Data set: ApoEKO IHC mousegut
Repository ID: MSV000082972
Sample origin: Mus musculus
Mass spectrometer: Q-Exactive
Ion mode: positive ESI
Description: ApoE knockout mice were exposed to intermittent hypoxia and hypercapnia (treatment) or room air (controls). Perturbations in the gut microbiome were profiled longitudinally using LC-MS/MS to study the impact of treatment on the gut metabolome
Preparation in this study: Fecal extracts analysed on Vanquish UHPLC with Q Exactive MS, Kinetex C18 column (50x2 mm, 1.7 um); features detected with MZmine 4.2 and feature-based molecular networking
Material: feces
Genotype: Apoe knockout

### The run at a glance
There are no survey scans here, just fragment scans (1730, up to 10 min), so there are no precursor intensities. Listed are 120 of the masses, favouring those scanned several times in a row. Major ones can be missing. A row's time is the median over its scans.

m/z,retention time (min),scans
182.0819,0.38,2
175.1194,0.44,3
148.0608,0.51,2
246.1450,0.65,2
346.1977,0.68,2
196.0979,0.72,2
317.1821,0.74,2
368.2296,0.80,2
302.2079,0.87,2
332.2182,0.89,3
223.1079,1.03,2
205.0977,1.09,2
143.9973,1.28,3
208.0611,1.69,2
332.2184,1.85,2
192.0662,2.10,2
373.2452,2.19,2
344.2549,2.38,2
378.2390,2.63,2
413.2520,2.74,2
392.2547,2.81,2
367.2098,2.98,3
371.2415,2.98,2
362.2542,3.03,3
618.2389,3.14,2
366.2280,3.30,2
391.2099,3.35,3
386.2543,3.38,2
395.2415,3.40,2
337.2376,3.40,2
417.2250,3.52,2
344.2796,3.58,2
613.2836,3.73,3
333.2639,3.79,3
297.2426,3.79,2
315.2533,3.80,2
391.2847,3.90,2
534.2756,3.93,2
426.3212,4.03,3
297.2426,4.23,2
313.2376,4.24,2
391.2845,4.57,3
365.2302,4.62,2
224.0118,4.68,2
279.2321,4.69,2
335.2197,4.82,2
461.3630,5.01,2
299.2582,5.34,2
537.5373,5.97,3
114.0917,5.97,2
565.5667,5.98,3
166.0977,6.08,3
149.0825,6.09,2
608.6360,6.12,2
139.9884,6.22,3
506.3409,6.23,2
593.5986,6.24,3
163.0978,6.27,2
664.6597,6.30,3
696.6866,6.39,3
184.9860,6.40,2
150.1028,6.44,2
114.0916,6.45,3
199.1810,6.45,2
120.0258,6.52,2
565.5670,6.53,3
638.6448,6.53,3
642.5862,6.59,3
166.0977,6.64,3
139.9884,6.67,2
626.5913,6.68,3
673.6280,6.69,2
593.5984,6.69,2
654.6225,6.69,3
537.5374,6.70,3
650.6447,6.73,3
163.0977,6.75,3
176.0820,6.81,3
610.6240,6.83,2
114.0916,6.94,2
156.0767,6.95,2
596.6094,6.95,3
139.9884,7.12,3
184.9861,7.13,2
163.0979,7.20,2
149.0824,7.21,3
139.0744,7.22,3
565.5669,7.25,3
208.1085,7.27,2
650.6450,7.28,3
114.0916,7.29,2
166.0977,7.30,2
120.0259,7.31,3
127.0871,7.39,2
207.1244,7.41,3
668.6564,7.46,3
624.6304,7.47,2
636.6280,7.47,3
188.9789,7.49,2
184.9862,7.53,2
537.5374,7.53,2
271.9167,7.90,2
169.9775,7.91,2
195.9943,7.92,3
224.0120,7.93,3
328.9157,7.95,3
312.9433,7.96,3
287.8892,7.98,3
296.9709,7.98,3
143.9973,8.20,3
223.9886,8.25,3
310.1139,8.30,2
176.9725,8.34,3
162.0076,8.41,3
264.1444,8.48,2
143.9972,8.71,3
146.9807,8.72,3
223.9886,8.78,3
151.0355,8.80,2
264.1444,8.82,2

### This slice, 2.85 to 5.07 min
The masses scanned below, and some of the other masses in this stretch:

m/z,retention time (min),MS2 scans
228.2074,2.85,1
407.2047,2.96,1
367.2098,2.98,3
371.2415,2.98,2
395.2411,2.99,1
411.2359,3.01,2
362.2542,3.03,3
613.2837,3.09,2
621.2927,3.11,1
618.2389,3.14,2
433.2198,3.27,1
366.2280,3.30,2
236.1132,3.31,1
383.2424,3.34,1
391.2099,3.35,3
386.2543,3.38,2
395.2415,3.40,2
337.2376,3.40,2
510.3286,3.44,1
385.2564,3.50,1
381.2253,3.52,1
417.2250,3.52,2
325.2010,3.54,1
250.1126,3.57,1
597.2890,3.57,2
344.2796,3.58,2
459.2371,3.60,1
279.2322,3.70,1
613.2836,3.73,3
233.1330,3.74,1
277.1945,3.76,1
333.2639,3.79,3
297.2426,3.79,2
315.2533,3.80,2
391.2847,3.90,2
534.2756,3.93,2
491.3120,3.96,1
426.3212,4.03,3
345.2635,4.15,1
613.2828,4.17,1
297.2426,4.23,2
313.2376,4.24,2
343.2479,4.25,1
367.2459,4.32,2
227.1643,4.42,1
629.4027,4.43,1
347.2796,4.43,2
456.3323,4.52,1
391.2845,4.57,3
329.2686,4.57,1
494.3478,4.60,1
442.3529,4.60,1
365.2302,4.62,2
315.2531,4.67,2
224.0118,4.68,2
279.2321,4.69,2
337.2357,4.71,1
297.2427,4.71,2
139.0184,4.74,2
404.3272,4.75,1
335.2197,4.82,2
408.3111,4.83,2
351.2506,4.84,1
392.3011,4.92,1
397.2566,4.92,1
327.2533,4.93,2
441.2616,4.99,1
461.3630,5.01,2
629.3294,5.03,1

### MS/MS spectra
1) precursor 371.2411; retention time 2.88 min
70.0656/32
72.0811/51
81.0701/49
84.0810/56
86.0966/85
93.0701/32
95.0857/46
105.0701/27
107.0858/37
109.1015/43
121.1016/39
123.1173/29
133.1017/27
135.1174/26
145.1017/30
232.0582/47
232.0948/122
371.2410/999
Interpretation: Small ions: 145.1017 C11H13+, 135.1174 C10H15+, 133.1017 C10H13+, 123.1173 C9H15+, 121.1016 C9H13+, 109.1015 C8H13+, 107.0858 C8H11+, 105.0701 C8H9+, 95.0857 C7H11+, 93.0701 C7H9+, 86.0966 C5H12N+, 84.0810 C5H10N+, 81.0701 C6H9+, 72.0811 C4H10N+, 70.0656 C4H8N+.

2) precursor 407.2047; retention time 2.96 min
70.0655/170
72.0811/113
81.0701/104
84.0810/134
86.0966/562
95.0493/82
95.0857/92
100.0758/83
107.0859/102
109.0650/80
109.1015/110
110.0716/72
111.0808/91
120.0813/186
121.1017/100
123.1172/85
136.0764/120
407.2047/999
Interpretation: Small ions: 136.0764 C8H10NO+, 123.1172 C9H15+, 121.1017 C9H13+, 120.0813 C8H10N+, 111.0808 C7H11O+, 110.0716 C5H8N3+, 109.1015 C8H13+, 109.0650 C7H9O+, 107.0859 C8H11+, 100.0758 C5H10NO+, 95.0857 C7H11+, 95.0493 C6H7O+, 86.0966 C5H12N+, 84.0810 C5H10N+, 81.0701 C6H9+, 72.0811 C4H10N+, 70.0655 C4H8N+. Formula candidates: C18H27N6O5+ 0.08.

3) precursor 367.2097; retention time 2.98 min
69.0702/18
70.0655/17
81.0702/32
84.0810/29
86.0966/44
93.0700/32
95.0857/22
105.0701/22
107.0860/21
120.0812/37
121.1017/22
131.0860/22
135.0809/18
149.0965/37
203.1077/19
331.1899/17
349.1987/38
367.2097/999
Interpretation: Neutral losses: H2O to 349.1987, 2 H2O to 331.1899. Small ions: 149.0965 C10H13O+, 135.0809 C9H11O+, 131.0860 C10H11+, 121.1017 C9H13+, 120.0812 C8H10N+, 107.0860 C8H11+, 105.0701 C8H9+, 95.0857 C7H11+, 93.0700 C7H9+, 86.0966 C5H12N+, 84.0810 C5H10N+, 81.0702 C6H9+, 70.0655 C4H8N+, 69.0702 C5H9+.

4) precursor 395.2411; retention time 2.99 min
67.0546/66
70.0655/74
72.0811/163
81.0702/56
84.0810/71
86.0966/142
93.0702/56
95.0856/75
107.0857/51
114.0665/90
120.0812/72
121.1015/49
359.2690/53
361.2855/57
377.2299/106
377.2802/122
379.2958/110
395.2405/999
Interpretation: Neutral losses: H2O to 377.2299. Small ions: 121.1015 C9H13+, 120.0812 C8H10N+, 114.0665 C4H8N3O+, 107.0857 C8H11+, 95.0856 C7H11+, 93.0702 C7H9+, 86.0966 C5H12N+, 84.0810 C5H10N+, 81.0702 C6H9+, 72.0811 C4H10N+, 70.0655 C4H8N+, 67.0546 C5H7+.

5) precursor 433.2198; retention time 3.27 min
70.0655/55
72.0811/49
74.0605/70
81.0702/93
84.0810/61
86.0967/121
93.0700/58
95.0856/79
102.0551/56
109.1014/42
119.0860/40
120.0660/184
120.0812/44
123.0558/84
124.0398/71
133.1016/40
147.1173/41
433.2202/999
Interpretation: Small ions: 147.1173 C11H15+, 133.1016 C10H13+, 124.0398 C6H6NO2+, 123.0558 C6H7N2O+, 120.0812 C8H10N+, 120.0660 C4H10NO3+, 119.0860 C9H11+, 109.1014 C8H13+, 102.0551 C4H8NO2+, 95.0856 C7H11+, 93.0700 C7H9+, 86.0967 C5H12N+, 84.0810 C5H10N+, 81.0702 C6H9+, 74.0605 C3H8NO+, 72.0811 C4H10N+, 70.0655 C4H8N+. Formula candidates: C19H33N2O9+ 0.31; C20H29N6O5+ 0.09.

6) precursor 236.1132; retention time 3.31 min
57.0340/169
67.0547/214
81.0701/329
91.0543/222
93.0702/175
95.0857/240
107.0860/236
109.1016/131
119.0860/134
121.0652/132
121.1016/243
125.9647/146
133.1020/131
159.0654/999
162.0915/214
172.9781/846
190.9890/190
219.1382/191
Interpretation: Ion formula probably C9H18NO6+. A better scan would help confirm this.
Candidates for C9H14O6 [M+NH4]+, with the chance of each: triacetin, CC(=O)OCC(COC(C)=O)OC(C)=O 0.20; something else 0.80
Peak formulas, by exact mass: 57.0340 C3H5O+ (loss of C6H13NO5); 67.0547 C5H7+ (loss of C4H11NO6); 81.0701 C6H9+ (loss of C3H9NO6); 91.0543 C7H7+; 93.0702 C7H9+; 95.0857 C7H11+ (loss of C2H7NO6); 107.0860 C8H11+; 109.1016 C8H13+ (loss of CH5NO6); 121.0652 C8H9O+; 159.0654 C7H11O4+ (loss of C2H7NO2)

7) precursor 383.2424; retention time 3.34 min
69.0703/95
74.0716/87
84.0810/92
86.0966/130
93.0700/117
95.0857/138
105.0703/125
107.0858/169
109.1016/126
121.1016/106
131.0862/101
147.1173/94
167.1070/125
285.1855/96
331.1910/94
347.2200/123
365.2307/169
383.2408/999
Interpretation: Small ions: 147.1173 C11H15+, 131.0862 C10H11+, 121.1016 C9H13+, 109.1016 C8H13+, 107.0858 C8H11+, 105.0703 C8H9+, 95.0857 C7H11+, 93.0700 C7H9+, 86.0966 C5H12N+, 84.0810 C5H10N+, 74.0716 C2H8N3+, 69.0703 C5H9+. Formula candidates: C20H32N4NaO2+ 0.11.

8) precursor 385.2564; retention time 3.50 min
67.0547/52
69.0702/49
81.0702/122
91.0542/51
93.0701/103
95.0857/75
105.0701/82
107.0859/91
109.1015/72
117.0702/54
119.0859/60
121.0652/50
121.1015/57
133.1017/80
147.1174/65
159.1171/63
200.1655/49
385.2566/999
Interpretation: Small ions: 159.1171 C12H15+, 147.1174 C11H15+, 133.1017 C10H13+, 121.1015 C9H13+, 121.0652 C8H9O+, 119.0859 C9H11+, 117.0702 C9H9+, 109.1015 C8H13+, 107.0859 C8H11+, 105.0701 C8H9+, 95.0857 C7H11+, 93.0701 C7H9+, 91.0542 C7H7+, 81.0702 C6H9+, 69.0702 C5H9+, 67.0547 C5H7+.

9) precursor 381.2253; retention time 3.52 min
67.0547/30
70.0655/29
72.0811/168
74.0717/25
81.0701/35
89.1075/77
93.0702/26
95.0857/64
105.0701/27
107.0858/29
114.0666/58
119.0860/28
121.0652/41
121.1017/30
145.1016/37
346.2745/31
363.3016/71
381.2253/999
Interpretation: Small ions: 145.1016 C11H13+, 121.1017 C9H13+, 121.0652 C8H9O+, 119.0860 C9H11+, 114.0666 C4H8N3O+, 107.0858 C8H11+, 105.0701 C8H9+, 95.0857 C7H11+, 93.0702 C7H9+, 89.1075 C4H13N2+, 81.0701 C6H9+, 74.0717 C2H8N3+, 72.0811 C4H10N+, 70.0655 C4H8N+, 67.0547 C5H7+.

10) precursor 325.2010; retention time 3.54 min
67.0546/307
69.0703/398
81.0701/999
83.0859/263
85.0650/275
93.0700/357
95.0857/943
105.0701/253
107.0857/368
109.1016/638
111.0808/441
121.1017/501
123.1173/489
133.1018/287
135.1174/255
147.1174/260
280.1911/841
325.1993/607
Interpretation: Small ions: 147.1174 C11H15+, 135.1174 C10H15+, 133.1018 C10H13+, 123.1173 C9H15+, 121.1017 C9H13+, 111.0808 C7H11O+, 109.1016 C8H13+, 107.0857 C8H11+, 105.0701 C8H9+, 95.0857 C7H11+, 93.0700 C7H9+, 85.0650 C5H9O+, 83.0859 C6H11+, 81.0701 C6H9+, 69.0703 C5H9+, 67.0546 C5H7+.

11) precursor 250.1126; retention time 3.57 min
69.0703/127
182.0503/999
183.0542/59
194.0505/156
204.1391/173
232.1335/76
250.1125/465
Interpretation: Tentatively N-(3-methylbut-2-enyl)-2-methylsulfanyl-7H-purin-6-amine, CSc1nc(NCC=C(C)C)c2[nH]cnc2n1 (C11H15N5S, [M+H]+). Class: Imidazopyrimidines.
Candidates for C11H15N5S [M+H]+, with the chance of each: N-(3-methylbut-2-enyl)-2-methylsulfanyl-7H-purin-6-amine, CSc1nc(NCC=C(C)C)c2[nH]cnc2n1 0.68; something else 0.32
Peak formulas, by exact mass: 69.0703 C5H9+ (loss of C6H7N5S); 182.0503 C6H8N5S+ (loss of C5H8); 194.0505 C7H8N5S+ (loss of C4H8); 250.1125 C11H16N5S+ precursor

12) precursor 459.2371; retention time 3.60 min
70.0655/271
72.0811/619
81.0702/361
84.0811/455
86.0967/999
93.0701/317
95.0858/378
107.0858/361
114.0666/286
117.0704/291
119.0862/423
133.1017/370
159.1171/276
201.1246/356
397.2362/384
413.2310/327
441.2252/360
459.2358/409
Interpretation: Neutral losses: CH2O2 to 413.2310. Small ions: 159.1171 C12H15+, 133.1017 C10H13+, 119.0862 C9H11+, 117.0704 C9H9+, 114.0666 C4H8N3O+, 107.0858 C8H11+, 95.0858 C7H11+, 93.0701 C7H9+, 86.0967 C5H12N+, 84.0811 C5H10N+, 81.0702 C6H9+, 72.0811 C4H10N+, 70.0655 C4H8N+. Formula candidates: C25H32N4NaO3+ 0.08.

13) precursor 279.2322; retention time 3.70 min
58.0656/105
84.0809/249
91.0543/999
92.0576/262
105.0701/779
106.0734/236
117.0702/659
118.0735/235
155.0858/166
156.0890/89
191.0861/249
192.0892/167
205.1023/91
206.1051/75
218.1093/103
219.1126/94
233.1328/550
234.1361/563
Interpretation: Small ions: 105.0701 C8H9+, 91.0543 C7H7+, 58.0656 C3H8N+.

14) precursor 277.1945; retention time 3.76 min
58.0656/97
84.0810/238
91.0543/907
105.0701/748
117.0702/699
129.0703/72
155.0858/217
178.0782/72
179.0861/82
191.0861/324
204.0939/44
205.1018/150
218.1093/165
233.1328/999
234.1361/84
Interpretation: Likely calcium adduct ion: CaC15H29N2+.

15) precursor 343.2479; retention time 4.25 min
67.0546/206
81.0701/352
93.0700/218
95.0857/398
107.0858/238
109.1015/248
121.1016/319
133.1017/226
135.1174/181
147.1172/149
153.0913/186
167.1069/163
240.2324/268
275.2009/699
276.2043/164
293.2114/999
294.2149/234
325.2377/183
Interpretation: C19H35O5+; most likely C19H34O5 as [M+H]+. No structure assigned.
Candidates for C19H34O5 [M+H]+, with the chance of each: 13-Hydroxy-9-methoxy-10-oxo-11-octadecenoic acid, CCCCCC(O)C=CC(=O)C(CCCCCCCC(=O)O)OC 0.09; something else 0.91
Peak formulas, by exact mass: 67.0546 C5H7+; 81.0701 C6H9+; 93.0700 C7H9+; 95.0857 C7H11+; 107.0858 C8H11+; 109.1015 C8H13+; 121.1016 C9H13+; 133.1017 C10H13+; 135.1174 C10H15+; 147.1172 C11H15+; 153.0913 C9H13O2+ (loss of C10H22O3); 167.1069 C10H15O2+ (loss of C9H20O3); 275.2009 C18H27O2+; 293.2114 C18H29O3+; 325.2377 C19H33O4+ (loss of H2O)

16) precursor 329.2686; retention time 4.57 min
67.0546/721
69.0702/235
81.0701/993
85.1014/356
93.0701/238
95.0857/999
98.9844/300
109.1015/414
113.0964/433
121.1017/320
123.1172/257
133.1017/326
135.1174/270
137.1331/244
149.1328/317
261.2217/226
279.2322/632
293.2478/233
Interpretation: A weak lead: FA 18:1;O2 methyl ester, C19H36O4, [M+H]+.
Peak formulas, by exact mass: 67.0546 C5H7+; 69.0702 C5H9+; 81.0701 C6H9+; 85.1014 C6H13+; 93.0701 C7H9+; 95.0857 C7H11+; 109.1015 C8H13+; 113.0964 C7H13O+; 121.1017 C9H13+; 123.1172 C9H15+; 133.1017 C10H13+; 135.1174 C10H15+; 137.1331 C10H17+ (loss of C9H20O4); 149.1328 C11H17+; 261.2217 C18H29O+; 279.2322 C18H31O2+; 293.2478 C19H33O2+ (loss of 2 H2O)

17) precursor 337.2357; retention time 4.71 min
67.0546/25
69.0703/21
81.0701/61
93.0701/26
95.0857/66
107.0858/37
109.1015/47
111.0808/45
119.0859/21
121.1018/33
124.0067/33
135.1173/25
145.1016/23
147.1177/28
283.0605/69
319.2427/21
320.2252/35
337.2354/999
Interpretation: Small ions: 135.1173 C10H15+, 121.1018 C9H13+, 119.0859 C9H11+, 111.0808 C7H11O+, 109.1015 C8H13+, 107.0858 C8H11+, 95.0857 C7H11+, 93.0701 C7H9+, 81.0701 C6H9+, 69.0703 C5H9+, 67.0546 C5H7+.

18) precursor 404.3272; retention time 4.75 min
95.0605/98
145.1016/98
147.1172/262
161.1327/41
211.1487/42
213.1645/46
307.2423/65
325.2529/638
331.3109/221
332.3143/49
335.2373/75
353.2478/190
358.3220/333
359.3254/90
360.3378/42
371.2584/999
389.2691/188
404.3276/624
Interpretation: C24H42N3O2+; most likely C24H41N3O2 as [M+H]+. No structure assigned. A better scan would help confirm this.
Candidates for C24H41N3O2 [M+H]+, with the chance of each: CCCCCCCCC=CCCCCCCCC1NC(C(=O)O)Cc2[nH]cnc21 (in silico) 0.16; something else 0.84
Peak formulas, by exact mass: 95.0605 C5H7N2+; 145.1016 C11H13+; 147.1172 C11H15+; 161.1327 C12H17+; 211.1487 C16H19+; 213.1645 C16H21+ (loss of C8H21N3O2); 307.2423 C23H31+; 325.2529 C23H33O+; 331.3109 C22H39N2+ (loss of C2H3NO2); 358.3220 C23H40N3+ (loss of CH2O2); 360.3378 C23H42N3+ (loss of CO2); 404.3276 C24H42N3O2+ precursor

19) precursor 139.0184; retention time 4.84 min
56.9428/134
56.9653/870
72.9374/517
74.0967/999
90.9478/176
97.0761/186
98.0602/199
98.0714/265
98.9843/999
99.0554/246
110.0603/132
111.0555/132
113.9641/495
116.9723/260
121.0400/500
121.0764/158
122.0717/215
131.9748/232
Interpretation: Likely inorganic or metal-containing ion. A better scan would help confirm this.

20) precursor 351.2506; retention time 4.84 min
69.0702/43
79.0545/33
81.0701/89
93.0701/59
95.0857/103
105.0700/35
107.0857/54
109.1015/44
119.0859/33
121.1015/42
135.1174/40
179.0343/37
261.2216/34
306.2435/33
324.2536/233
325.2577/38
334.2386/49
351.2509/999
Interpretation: C19H36NaO4+; most likely C19H36O4 as [M+Na]+. No structure assigned. This ion alone may not settle the call.
Peak formulas, by exact mass: 69.0702 C5H9+; 79.0545 C6H7+; 81.0701 C6H9+; 93.0701 C7H9+; 95.0857 C7H11+; 105.0700 C8H9+; 107.0857 C8H11+; 109.1015 C8H13+; 119.0859 C9H11+; 121.1015 C9H13+; 135.1174 C10H15+; 261.2216 C18H29O+; 351.2509 C19H36NaO4+ precursor

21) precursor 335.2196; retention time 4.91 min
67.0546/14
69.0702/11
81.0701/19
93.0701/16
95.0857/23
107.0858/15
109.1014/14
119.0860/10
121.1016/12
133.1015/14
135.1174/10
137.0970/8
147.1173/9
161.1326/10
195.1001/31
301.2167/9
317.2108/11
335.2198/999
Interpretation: Ion formula probably C18H32NaO4+.
Peak formulas, by exact mass: 67.0546 C5H7+; 69.0702 C5H9+; 81.0701 C6H9+; 93.0701 C7H9+; 95.0857 C7H11+; 107.0858 C8H11+; 109.1014 C8H13+; 119.0860 C9H11+; 121.1016 C9H13+; 133.1015 C10H13+; 135.1174 C10H15+; 137.0970 C9H13O+ (loss of C9H19NaO3); 147.1173 C11H15+; 161.1326 C12H17+; 195.1001 C9H16NaO3+ (loss of C9H16O); 317.2108 C18H30NaO3+ (loss of H2O); 335.2198 C18H32NaO4+ precursor

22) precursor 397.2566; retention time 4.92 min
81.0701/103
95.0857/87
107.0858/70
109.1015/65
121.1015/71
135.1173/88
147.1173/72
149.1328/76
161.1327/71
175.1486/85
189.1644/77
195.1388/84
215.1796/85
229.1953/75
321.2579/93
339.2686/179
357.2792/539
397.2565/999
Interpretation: C20H38NaO6+; most likely C20H38O6 as [M+Na]+. No structure assigned. This ion alone may not settle the call.
Peak formulas, by exact mass: 81.0701 C6H9+; 95.0857 C7H11+; 107.0858 C8H11+; 109.1015 C8H13+; 121.1015 C9H13+; 135.1173 C10H15+; 147.1173 C11H15+; 149.1328 C11H17+; 161.1327 C12H17+; 175.1486 C13H19+; 189.1644 C14H21+; 195.1388 C12H19O2+; 215.1796 C16H23+; 229.1953 C17H25+; 397.2565 C20H38NaO6+ precursor

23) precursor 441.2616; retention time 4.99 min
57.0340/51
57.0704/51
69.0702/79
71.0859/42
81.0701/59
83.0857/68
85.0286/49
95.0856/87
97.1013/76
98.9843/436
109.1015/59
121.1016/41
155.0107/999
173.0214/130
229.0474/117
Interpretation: A weak lead: LPG O-14:1, C20H41O8P, [M+H]+.
Peak formulas, by exact mass: 57.0340 C3H5O+; 57.0704 C4H9+; 69.0702 C5H9+; 71.0859 C5H11+; 81.0701 C6H9+; 83.0857 C6H11+; 85.0286 C4H5O2+; 95.0856 C7H11+; 97.1013 C7H13+; 98.9843 H4O4P+; 109.1015 C8H13+; 121.1016 C9H13+; 155.0107 C3H8O5P+; 173.0214 C3H10O6P+; 229.0474 C6H14O7P+

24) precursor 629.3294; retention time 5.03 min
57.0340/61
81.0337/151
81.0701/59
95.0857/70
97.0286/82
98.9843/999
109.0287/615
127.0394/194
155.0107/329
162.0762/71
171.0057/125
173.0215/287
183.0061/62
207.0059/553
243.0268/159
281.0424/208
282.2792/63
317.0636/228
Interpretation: Small ions: 127.0394 C6H7O3+, 109.0287 C6H5O2+, 97.0286 C5H5O2+, 95.0857 C7H11+, 81.0701 C6H9+, 81.0337 C5H5O+, 57.0340 C3H5O+.

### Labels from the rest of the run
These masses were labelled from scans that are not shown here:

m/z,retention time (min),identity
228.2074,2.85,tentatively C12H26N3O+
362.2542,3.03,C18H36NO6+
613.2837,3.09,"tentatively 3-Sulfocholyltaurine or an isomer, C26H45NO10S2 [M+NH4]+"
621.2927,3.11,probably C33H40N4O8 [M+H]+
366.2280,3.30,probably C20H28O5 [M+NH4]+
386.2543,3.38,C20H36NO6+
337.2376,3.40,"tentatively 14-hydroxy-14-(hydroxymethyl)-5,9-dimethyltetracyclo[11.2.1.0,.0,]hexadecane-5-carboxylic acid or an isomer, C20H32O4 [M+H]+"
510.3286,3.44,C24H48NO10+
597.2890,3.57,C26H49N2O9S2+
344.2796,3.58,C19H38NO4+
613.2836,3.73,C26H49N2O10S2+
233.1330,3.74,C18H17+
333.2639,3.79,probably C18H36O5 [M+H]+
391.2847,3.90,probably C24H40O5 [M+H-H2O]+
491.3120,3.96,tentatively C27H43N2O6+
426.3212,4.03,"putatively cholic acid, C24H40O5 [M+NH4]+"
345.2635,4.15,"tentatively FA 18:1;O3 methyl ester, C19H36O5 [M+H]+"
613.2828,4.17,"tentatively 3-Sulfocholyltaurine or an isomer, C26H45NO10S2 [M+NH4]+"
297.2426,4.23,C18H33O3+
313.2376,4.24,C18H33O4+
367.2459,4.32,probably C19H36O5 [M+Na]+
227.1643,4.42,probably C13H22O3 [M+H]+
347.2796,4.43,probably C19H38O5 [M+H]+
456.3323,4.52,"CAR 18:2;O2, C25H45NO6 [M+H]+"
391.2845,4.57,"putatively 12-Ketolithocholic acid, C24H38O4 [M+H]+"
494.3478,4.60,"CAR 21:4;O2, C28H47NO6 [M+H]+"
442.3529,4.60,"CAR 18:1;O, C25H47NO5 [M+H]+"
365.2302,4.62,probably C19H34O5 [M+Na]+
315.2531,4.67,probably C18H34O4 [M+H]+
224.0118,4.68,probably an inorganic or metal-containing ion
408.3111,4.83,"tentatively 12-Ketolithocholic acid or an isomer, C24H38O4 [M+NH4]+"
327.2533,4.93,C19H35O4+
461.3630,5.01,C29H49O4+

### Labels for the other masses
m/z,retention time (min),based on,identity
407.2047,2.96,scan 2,unassigned
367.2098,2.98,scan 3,unassigned
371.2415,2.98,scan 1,unassigned
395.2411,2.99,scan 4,unassigned
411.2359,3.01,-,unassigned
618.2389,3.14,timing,probably [M+Na]+ of the molecule that gives 613.2837 (tentatively 3-Sulfocholyltaurine or an isomer)
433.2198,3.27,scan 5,unassigned
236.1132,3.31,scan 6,tentatively C9H18NO6+
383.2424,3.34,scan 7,unassigned
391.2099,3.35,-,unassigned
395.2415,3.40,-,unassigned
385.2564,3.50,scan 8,unassigned
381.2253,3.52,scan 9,unassigned
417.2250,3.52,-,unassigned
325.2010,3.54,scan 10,unassigned
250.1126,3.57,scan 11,"tentatively N-(3-methylbut-2-enyl)-2-methylsulfanyl-7H-purin-6-amine, C11H15N5S [M+H]+"
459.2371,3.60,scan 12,unassigned
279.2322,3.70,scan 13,unassigned
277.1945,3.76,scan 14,probably a calcium adduct ion
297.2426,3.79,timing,probably [M+H-2H2O]+ of the molecule that gives 333.2639 (C18H36O5)
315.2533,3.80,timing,probably [M+H-H2O]+ of the molecule that gives 333.2639 (C18H36O5)
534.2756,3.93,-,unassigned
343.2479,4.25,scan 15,probably C19H34O5 [M+H]+
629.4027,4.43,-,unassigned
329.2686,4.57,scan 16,"tentatively FA 18:1;O2 methyl ester, C19H36O4 [M+H]+"
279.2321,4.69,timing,probably [M+H-2H2O]+ of the molecule that gives 315.2531 (C18H34O4)
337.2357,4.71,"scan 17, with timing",probably [M+Na]+ of the molecule that gives 315.2531 (C18H34O4)
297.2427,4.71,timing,probably [M+H-H2O]+ of the molecule that gives 315.2531 (C18H34O4)
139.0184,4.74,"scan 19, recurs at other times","probably an inorganic or metal-containing ion (perhaps background, or a peak's tail)"
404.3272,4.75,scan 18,probably C24H41N3O2 [M+H]+
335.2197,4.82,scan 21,tentatively C18H32NaO4+
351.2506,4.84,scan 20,probably C19H36O4 [M+Na]+
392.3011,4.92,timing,probably [M+NH4]+ of the molecule that gives 397.2566 (C20H38O6)
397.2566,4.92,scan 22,probably C20H38O6 [M+Na]+
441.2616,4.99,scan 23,"tentatively LPG O-14:1, C20H41O8P [M+H]+"
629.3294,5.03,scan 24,unassigned

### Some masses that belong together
- At 3.09 min, 2 masses probably come from one molecule, tentatively 3-Sulfocholyltaurine or an isomer (C26H45NO10S2): 613.2837 [M+NH4]+ and 618.2389 [M+Na]+.
- At 3.79 min, 3 masses probably come from one molecule, C18H36O5: 333.2639 [M+H]+, 315.2533 [M+H-H2O]+ and 297.2426 [M+H-2H2O]+.
- At 4.67 min, 4 masses probably come from one molecule, C18H34O4: 315.2531 [M+H]+, 337.2357 [M+Na]+, 297.2427 [M+H-H2O]+ and 279.2321 [M+H-2H2O]+.
- At 4.92 min, 2 masses probably come from one molecule, C20H38O6: 397.2566 [M+Na]+ and 392.3011 [M+NH4]+.